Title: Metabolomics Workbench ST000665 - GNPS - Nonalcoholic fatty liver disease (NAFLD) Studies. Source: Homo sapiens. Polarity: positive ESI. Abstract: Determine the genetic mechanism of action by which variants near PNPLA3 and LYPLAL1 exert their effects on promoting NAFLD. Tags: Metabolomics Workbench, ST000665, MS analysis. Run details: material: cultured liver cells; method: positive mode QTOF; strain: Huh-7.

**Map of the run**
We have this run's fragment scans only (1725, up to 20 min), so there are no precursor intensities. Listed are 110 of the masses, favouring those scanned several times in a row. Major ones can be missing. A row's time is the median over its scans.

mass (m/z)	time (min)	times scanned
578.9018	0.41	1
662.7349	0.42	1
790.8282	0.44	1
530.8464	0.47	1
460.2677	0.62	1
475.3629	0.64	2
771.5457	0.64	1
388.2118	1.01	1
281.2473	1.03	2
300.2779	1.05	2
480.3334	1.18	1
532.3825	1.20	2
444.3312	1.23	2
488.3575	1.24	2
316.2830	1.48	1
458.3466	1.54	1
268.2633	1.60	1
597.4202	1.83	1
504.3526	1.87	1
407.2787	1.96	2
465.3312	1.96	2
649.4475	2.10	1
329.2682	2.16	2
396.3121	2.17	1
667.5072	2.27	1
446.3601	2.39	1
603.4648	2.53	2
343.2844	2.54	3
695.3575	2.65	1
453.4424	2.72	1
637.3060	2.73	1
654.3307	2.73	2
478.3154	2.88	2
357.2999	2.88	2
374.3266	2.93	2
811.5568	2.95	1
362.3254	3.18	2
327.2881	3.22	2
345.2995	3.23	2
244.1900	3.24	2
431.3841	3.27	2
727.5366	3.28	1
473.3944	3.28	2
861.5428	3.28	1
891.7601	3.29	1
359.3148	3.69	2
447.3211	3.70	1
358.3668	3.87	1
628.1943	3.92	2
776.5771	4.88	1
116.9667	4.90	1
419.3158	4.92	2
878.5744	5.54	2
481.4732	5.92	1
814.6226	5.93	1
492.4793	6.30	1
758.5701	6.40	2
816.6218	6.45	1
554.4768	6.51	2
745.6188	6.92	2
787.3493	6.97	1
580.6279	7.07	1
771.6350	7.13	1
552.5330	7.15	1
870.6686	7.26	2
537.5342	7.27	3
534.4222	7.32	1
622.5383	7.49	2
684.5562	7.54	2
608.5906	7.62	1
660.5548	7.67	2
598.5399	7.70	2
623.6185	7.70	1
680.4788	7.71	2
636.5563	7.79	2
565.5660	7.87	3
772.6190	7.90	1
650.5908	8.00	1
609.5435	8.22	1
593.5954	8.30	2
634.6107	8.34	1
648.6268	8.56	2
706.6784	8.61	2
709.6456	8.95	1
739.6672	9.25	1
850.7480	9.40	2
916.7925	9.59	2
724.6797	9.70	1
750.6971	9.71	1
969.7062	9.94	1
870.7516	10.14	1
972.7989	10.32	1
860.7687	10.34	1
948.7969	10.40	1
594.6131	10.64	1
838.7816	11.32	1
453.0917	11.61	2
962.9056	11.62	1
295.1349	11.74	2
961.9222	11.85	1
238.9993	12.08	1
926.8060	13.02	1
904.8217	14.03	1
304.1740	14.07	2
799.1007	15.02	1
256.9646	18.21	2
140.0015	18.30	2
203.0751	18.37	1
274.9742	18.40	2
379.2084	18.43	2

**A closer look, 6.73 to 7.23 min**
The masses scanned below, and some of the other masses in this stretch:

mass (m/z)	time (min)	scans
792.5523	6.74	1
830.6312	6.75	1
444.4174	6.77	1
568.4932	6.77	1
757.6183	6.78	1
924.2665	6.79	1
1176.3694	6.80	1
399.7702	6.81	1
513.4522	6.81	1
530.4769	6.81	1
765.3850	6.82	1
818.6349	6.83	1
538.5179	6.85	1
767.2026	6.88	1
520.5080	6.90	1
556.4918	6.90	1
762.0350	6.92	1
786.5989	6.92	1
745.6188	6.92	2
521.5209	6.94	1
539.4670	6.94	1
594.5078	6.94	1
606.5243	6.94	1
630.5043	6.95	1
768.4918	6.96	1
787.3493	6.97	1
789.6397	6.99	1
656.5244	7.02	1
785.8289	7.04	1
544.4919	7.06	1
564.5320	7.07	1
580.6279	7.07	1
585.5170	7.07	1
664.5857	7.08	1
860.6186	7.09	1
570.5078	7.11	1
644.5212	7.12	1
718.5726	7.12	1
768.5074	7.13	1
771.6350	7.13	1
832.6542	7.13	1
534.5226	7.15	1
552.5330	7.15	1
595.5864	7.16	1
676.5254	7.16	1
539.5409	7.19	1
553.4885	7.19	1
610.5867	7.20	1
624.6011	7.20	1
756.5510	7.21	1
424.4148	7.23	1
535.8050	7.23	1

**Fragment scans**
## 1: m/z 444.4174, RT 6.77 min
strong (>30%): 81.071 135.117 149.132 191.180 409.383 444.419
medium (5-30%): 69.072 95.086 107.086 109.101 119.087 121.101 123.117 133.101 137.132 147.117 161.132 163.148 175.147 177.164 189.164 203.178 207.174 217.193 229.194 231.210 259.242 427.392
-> C30H54NO+; most likely C30H50O as [M+NH4]+. No structure assigned.
Annotated peaks:
m/z 444.419 C30H54NO+ (precursor)
m/z 409.383 C30H49+ (loss of H2O + NH3)
m/z 259.242 C19H31+
m/z 231.210 C17H27+
m/z 229.194 C17H25+
m/z 207.174 C14H23O+
m/z 191.180 C14H23+
m/z 189.164 C14H21+
m/z 177.164 C13H21+
m/z 163.148 C12H19+
m/z 161.132 C12H17+
m/z 149.132 C11H17+
m/z 147.117 C11H15+
m/z 137.132 C10H17+
m/z 135.117 C10H15+
m/z 133.101 C10H13+
m/z 123.117 C9H15+
m/z 121.101 C9H13+
m/z 119.087 C9H11+
m/z 109.101 C8H13+
m/z 107.086 C8H11+
m/z 95.086 C7H11+
m/z 81.071 C6H9+

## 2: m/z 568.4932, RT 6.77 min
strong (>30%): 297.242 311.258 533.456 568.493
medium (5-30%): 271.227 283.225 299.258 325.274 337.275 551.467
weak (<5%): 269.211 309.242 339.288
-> [M+NH4]+ of DG 31:2, C34H62O5 (rule-based lipid annotation).
Annotated peaks:
m/z 568.493 C34H66NO5+ (precursor)
m/z 551.467 C34H63O5+ (loss of NH3)
m/z 533.456 C34H61O4+ (loss of H2O + NH3)
m/z 337.275 C21H37O3+
m/z 325.274 C20H37O3+
m/z 311.258 C19H35O3+
m/z 309.242 C19H33O3+
m/z 299.258 C18H35O3+
m/z 297.242 C18H33O3+
m/z 271.227 C16H31O3+
m/z 269.211 C16H29O3+

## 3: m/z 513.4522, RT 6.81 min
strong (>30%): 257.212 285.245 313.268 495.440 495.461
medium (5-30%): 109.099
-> Composition C31H61O5+; not identified further.
Annotated peaks:
m/z 495.440 C31H59O4+ (loss of H2O)
m/z 285.245 C17H33O3+
m/z 257.212 C15H29O3+

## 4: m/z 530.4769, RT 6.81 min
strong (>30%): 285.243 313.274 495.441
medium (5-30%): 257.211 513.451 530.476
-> Fragments are those of a diacylglycerol. Mass fits DG 28:0, C31H60O5, as [M+NH4]+.
Annotated peaks:
m/z 530.476 C31H64NO5+ (precursor)
m/z 513.451 C31H61O5+ (loss of NH3)
m/z 495.441 C31H59O4+ (loss of H2O + NH3)
m/z 313.274 C19H37O3+
m/z 285.243 C17H33O3+
m/z 257.211 C15H29O3+

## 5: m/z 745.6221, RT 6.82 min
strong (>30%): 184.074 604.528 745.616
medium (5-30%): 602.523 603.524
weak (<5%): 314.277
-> SM 37:1;O2, C42H85N2O6P, [M+H]+; sphingomyelin by its class-specific fragments.
Annotated peaks:
m/z 745.616 C42H86N2O6P+ (precursor)
m/z 603.524 C34H72N2O4P+
m/z 184.074 C5H15NO4P+

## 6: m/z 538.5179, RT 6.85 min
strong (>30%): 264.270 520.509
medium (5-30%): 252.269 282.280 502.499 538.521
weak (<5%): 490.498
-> [M+H]+ of Cer 18:1;O2/16:0, C34H67NO3 (rule-based lipid annotation). Double-bond positions are not determined.
Annotated peaks:
m/z 538.521 C34H68NO3+ (precursor)
m/z 520.509 C34H66NO2+ (loss of H2O)
m/z 502.499 C34H64NO+ (loss of 2 H2O)
m/z 490.498 C33H64NO+ (loss of CH4O2)
m/z 282.280 C18H36NO+
m/z 264.270 C18H34N+
m/z 252.269 C17H34N+

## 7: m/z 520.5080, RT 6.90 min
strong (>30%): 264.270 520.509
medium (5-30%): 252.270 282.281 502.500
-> Elutes with scan 6, and the two masses fit one molecule, C34H67NO3, as [M+H]+ there and [M+H-H2O]+ here. The ion is then C34H66NO2+.
Annotated peaks:
m/z 520.509 C34H66NO2+ (precursor)
m/z 502.500 C34H64NO+ (loss of H2O)
m/z 282.281 C18H36NO+
m/z 264.270 C18H34N+
m/z 252.270 C17H34N+

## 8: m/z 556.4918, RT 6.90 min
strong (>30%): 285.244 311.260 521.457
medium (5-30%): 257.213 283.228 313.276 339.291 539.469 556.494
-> Lipid: DG 14:0_16:1 (C33H62O5, [M+NH4]+). Chain lengths come from the fragments; sn-positions and double-bond positions are open.
Annotated peaks:
m/z 556.494 C33H66NO5+ (precursor)
m/z 539.469 C33H63O5+ (loss of NH3)
m/z 521.457 C33H61O4+ (loss of H2O + NH3)
m/z 339.291 C21H39O3+
m/z 313.276 C19H37O3+
m/z 311.260 C19H35O3+
m/z 285.244 C17H33O3+
m/z 283.228 C17H31O3+
m/z 257.213 C15H29O3+

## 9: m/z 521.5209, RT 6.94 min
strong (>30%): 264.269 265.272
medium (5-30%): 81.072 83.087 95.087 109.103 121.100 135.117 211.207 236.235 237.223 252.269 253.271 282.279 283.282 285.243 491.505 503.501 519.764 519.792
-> Small ions: 109.103 C8H13+, 95.087 C7H11+.

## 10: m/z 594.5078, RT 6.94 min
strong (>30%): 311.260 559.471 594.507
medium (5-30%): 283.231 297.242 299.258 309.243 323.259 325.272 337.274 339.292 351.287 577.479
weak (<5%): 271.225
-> [M+NH4]+ of DG 33:3, C36H64O5 (rule-based lipid annotation).
Annotated peaks:
m/z 594.507 C36H68NO5+ (precursor)
m/z 559.471 C36H63O4+ (loss of H2O + NH3)
m/z 339.292 C21H39O3+
m/z 337.274 C21H37O3+
m/z 323.259 C20H35O3+
m/z 311.260 C19H35O3+
m/z 309.243 C19H33O3+
m/z 299.258 C18H35O3+
m/z 297.242 C18H33O3+

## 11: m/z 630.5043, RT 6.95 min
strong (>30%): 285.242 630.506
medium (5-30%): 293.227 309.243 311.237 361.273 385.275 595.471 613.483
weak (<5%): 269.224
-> diacylglycerol; DG 36:6; C39H64O5; [M+NH4]+.
Annotated peaks:
m/z 630.506 C39H68NO5+ (precursor)
m/z 613.483 C39H65O5+ (loss of NH3)
m/z 595.471 C39H63O4+ (loss of H2O + NH3)
m/z 385.275 C25H37O3+
m/z 361.273 C23H37O3+
m/z 311.237 C22H31O+
m/z 309.243 C19H33O3+
m/z 293.227 C22H29+
m/z 285.242 C17H33O3+

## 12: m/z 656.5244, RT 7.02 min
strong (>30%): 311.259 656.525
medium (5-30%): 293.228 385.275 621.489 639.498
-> [M+NH4]+ of DG 16:1_22:6, C41H66O5 (rule-based lipid annotation).
Annotated peaks:
m/z 656.525 C41H70NO5+ (precursor)
m/z 639.498 C41H67O5+ (loss of NH3)
m/z 621.489 C41H65O4+ (loss of H2O + NH3)
m/z 385.275 C25H37O3+
m/z 311.259 C19H35O3+
m/z 293.228 C22H29+

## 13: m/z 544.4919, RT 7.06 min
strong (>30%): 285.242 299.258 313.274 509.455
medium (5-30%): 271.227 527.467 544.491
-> diacylglycerol; DG 29:0; C32H62O5; [M+NH4]+.
Annotated peaks:
m/z 544.491 C32H66NO5+ (precursor)
m/z 527.467 C32H63O5+ (loss of NH3)
m/z 509.455 C32H61O4+ (loss of H2O + NH3)
m/z 313.274 C19H37O3+
m/z 299.258 C18H35O3+
m/z 285.242 C17H33O3+
m/z 271.227 C16H31O3+

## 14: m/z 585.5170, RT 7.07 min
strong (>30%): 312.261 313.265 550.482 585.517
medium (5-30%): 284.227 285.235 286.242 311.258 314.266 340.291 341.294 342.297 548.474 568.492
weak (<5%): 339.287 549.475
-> Composition C34H69N2O5+; not identified further. This ion alone may not settle the call.
Annotated peaks:
m/z 585.517 C34H69N2O5+ (precursor)
m/z 568.492 C34H66NO5+ (loss of NH3)
m/z 550.482 C34H64NO4+ (loss of H2O + NH3)
m/z 313.265 C21H33N2+
m/z 311.258 C19H35O3+
m/z 285.235 C19H29N2+

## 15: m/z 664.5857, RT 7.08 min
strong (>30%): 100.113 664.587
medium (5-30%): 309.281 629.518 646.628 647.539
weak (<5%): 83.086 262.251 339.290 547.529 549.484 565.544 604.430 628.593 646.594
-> Tentative composition C41H78NO5+.
Annotated peaks:
m/z 664.587 C41H78NO5+ (precursor)
m/z 547.529 C40H67+
m/z 339.290 C21H39O3+
m/z 309.281 C20H37O2+
m/z 83.086 C6H11+

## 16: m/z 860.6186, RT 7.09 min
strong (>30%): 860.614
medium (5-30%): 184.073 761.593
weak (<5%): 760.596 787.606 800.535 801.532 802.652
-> PC 42:7, C50H86NO8P, [M+H]+; phosphatidylcholine by its class-specific fragments. Only the total of carbons and double bonds is known.
Annotated peaks:
m/z 860.614 C50H87NO8P+ (precursor)
m/z 184.073 C5H15NO4P+

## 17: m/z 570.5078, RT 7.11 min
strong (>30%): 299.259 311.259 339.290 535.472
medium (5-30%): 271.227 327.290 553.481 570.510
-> [M+NH4]+ of DG 31:1, C34H64O5 (rule-based lipid annotation). Sum composition; the individual chains are not resolved.
Annotated peaks:
m/z 570.510 C34H68NO5+ (precursor)
m/z 553.481 C34H65O5+ (loss of NH3)
m/z 535.472 C34H63O4+ (loss of H2O + NH3)
m/z 339.290 C21H39O3+
m/z 327.290 C20H39O3+
m/z 311.259 C19H35O3+
m/z 299.259 C18H35O3+
m/z 271.227 C16H31O3+

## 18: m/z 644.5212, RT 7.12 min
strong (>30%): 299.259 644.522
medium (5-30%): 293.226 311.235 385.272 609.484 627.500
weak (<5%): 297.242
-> DG 15:0_22:6, C40H66O5, [M+NH4]+; diacylglycerol by its class-specific fragments. Chain lengths come from the fragments; sn-positions and double-bond positions are open.
Annotated peaks:
m/z 644.522 C40H70NO5+ (precursor)
m/z 627.500 C40H67O5+ (loss of NH3)
m/z 385.272 C25H37O3+
m/z 299.259 C18H35O3+
m/z 297.242 C18H33O3+
m/z 293.226 C22H29+

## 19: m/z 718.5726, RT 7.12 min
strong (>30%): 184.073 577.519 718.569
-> [M+H]+ of PC O-32:1, C40H80NO7P (rule-based lipid annotation).
Annotated peaks:
m/z 718.569 C40H81NO7P+ (precursor)
m/z 577.519 C37H69O4+
m/z 184.073 C5H15NO4P+

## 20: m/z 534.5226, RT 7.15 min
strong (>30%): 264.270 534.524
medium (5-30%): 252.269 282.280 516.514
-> Composition C35H68NO2+; not identified further.
Annotated peaks:
m/z 534.524 C35H68NO2+ (precursor)
m/z 516.514 C35H66NO+ (loss of H2O)
m/z 282.280 C18H36NO+
m/z 264.270 C18H34N+
m/z 252.269 C17H34N+

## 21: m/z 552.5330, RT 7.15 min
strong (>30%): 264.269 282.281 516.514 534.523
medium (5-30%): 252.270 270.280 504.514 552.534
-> Level 3: Cer 18:1;O2/17:0 | C35H69NO3 | [M+H]+. Double-bond positions are not determined.
Annotated peaks:
m/z 552.534 C35H70NO3+ (precursor)
m/z 534.523 C35H68NO2+ (loss of H2O)
m/z 516.514 C35H66NO+ (loss of 2 H2O)
m/z 504.514 C34H66NO+ (loss of CH4O2)
m/z 282.281 C18H36NO+
m/z 270.280 C17H36NO+
m/z 264.269 C18H34N+
m/z 252.270 C17H34N+

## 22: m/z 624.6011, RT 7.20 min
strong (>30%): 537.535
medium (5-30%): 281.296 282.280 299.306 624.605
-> Formula candidates: C38H78N3O3+ 0.12.

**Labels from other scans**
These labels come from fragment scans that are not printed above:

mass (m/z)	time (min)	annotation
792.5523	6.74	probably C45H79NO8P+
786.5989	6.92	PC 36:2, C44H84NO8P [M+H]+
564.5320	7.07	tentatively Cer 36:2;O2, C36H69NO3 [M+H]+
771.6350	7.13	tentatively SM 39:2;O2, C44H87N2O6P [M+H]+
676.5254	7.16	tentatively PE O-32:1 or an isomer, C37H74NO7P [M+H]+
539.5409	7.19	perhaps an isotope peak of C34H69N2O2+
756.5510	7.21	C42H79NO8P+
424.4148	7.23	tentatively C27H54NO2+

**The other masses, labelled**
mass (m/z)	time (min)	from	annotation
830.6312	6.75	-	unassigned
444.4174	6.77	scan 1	probably C30H50O [M+NH4]+
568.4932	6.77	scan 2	DG 31:2, C34H62O5 [M+NH4]+
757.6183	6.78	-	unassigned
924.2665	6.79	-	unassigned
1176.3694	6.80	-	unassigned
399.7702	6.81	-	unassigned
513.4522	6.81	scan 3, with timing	probably [M+H]+ of the molecule that gives 530.4769 (DG 28:0)
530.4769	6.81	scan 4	DG 28:0, C31H60O5 [M+NH4]+
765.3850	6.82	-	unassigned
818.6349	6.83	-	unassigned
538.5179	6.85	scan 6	Cer 18:1;O2/16:0, C34H67NO3 [M+H]+
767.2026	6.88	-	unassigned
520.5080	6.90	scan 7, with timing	probably [M+H-H2O]+ of the molecule that gives 538.5179 (Cer 18:1;O2/16:0)
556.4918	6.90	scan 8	DG 14:0_16:1, C33H62O5 [M+NH4]+
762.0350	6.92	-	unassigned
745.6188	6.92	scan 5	SM 37:1;O2, C42H85N2O6P [M+H]+
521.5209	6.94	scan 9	unassigned
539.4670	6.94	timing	probably [M+H]+ of the molecule that gives 556.4918 (DG 14:0_16:1)
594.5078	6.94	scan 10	DG 33:3, C36H64O5 [M+NH4]+
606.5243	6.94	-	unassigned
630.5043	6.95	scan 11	DG 36:6, C39H64O5 [M+NH4]+
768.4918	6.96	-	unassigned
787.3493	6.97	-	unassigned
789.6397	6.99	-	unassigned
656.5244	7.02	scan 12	DG 16:1_22:6, C41H66O5 [M+NH4]+
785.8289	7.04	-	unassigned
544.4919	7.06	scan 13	DG 29:0, C32H62O5 [M+NH4]+
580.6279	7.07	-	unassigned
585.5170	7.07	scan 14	probably C34H69N2O5+
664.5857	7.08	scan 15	tentatively C41H78NO5+
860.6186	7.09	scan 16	PC 42:7, C50H86NO8P [M+H]+
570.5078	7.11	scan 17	DG 31:1, C34H64O5 [M+NH4]+
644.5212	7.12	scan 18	DG 15:0_22:6, C40H66O5 [M+NH4]+
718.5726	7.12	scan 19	PC O-32:1, C40H80NO7P [M+H]+
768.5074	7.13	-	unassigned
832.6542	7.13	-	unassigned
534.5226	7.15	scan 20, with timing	probably [M+H-H2O]+ of the molecule that gives 552.5330 (Cer 18:1;O2/17:0)
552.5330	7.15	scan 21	Cer 18:1;O2/17:0, C35H69NO3 [M+H]+
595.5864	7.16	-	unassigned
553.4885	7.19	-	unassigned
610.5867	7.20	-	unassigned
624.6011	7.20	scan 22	unassigned
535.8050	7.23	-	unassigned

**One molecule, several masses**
- At 6.81 min, 2 masses probably come from one molecule, DG 28:0 (C31H60O5): 530.4769 [M+NH4]+ and 513.4522 [M+H]+.
- At 6.85 min, 2 masses probably come from one molecule, Cer 18:1;O2/16:0 (C34H67NO3): 538.5179 [M+H]+ and 520.5080 [M+H-H2O]+.
- At 6.90 min, 2 masses probably come from one molecule, DG 14:0_16:1 (C33H62O5): 556.4918 [M+NH4]+ and 539.4670 [M+H]+.
- At 7.15 min, 2 masses probably come from one molecule, Cer 18:1;O2/17:0 (C35H69NO3): 552.5330 [M+H]+ and 534.5226 [M+H-H2O]+.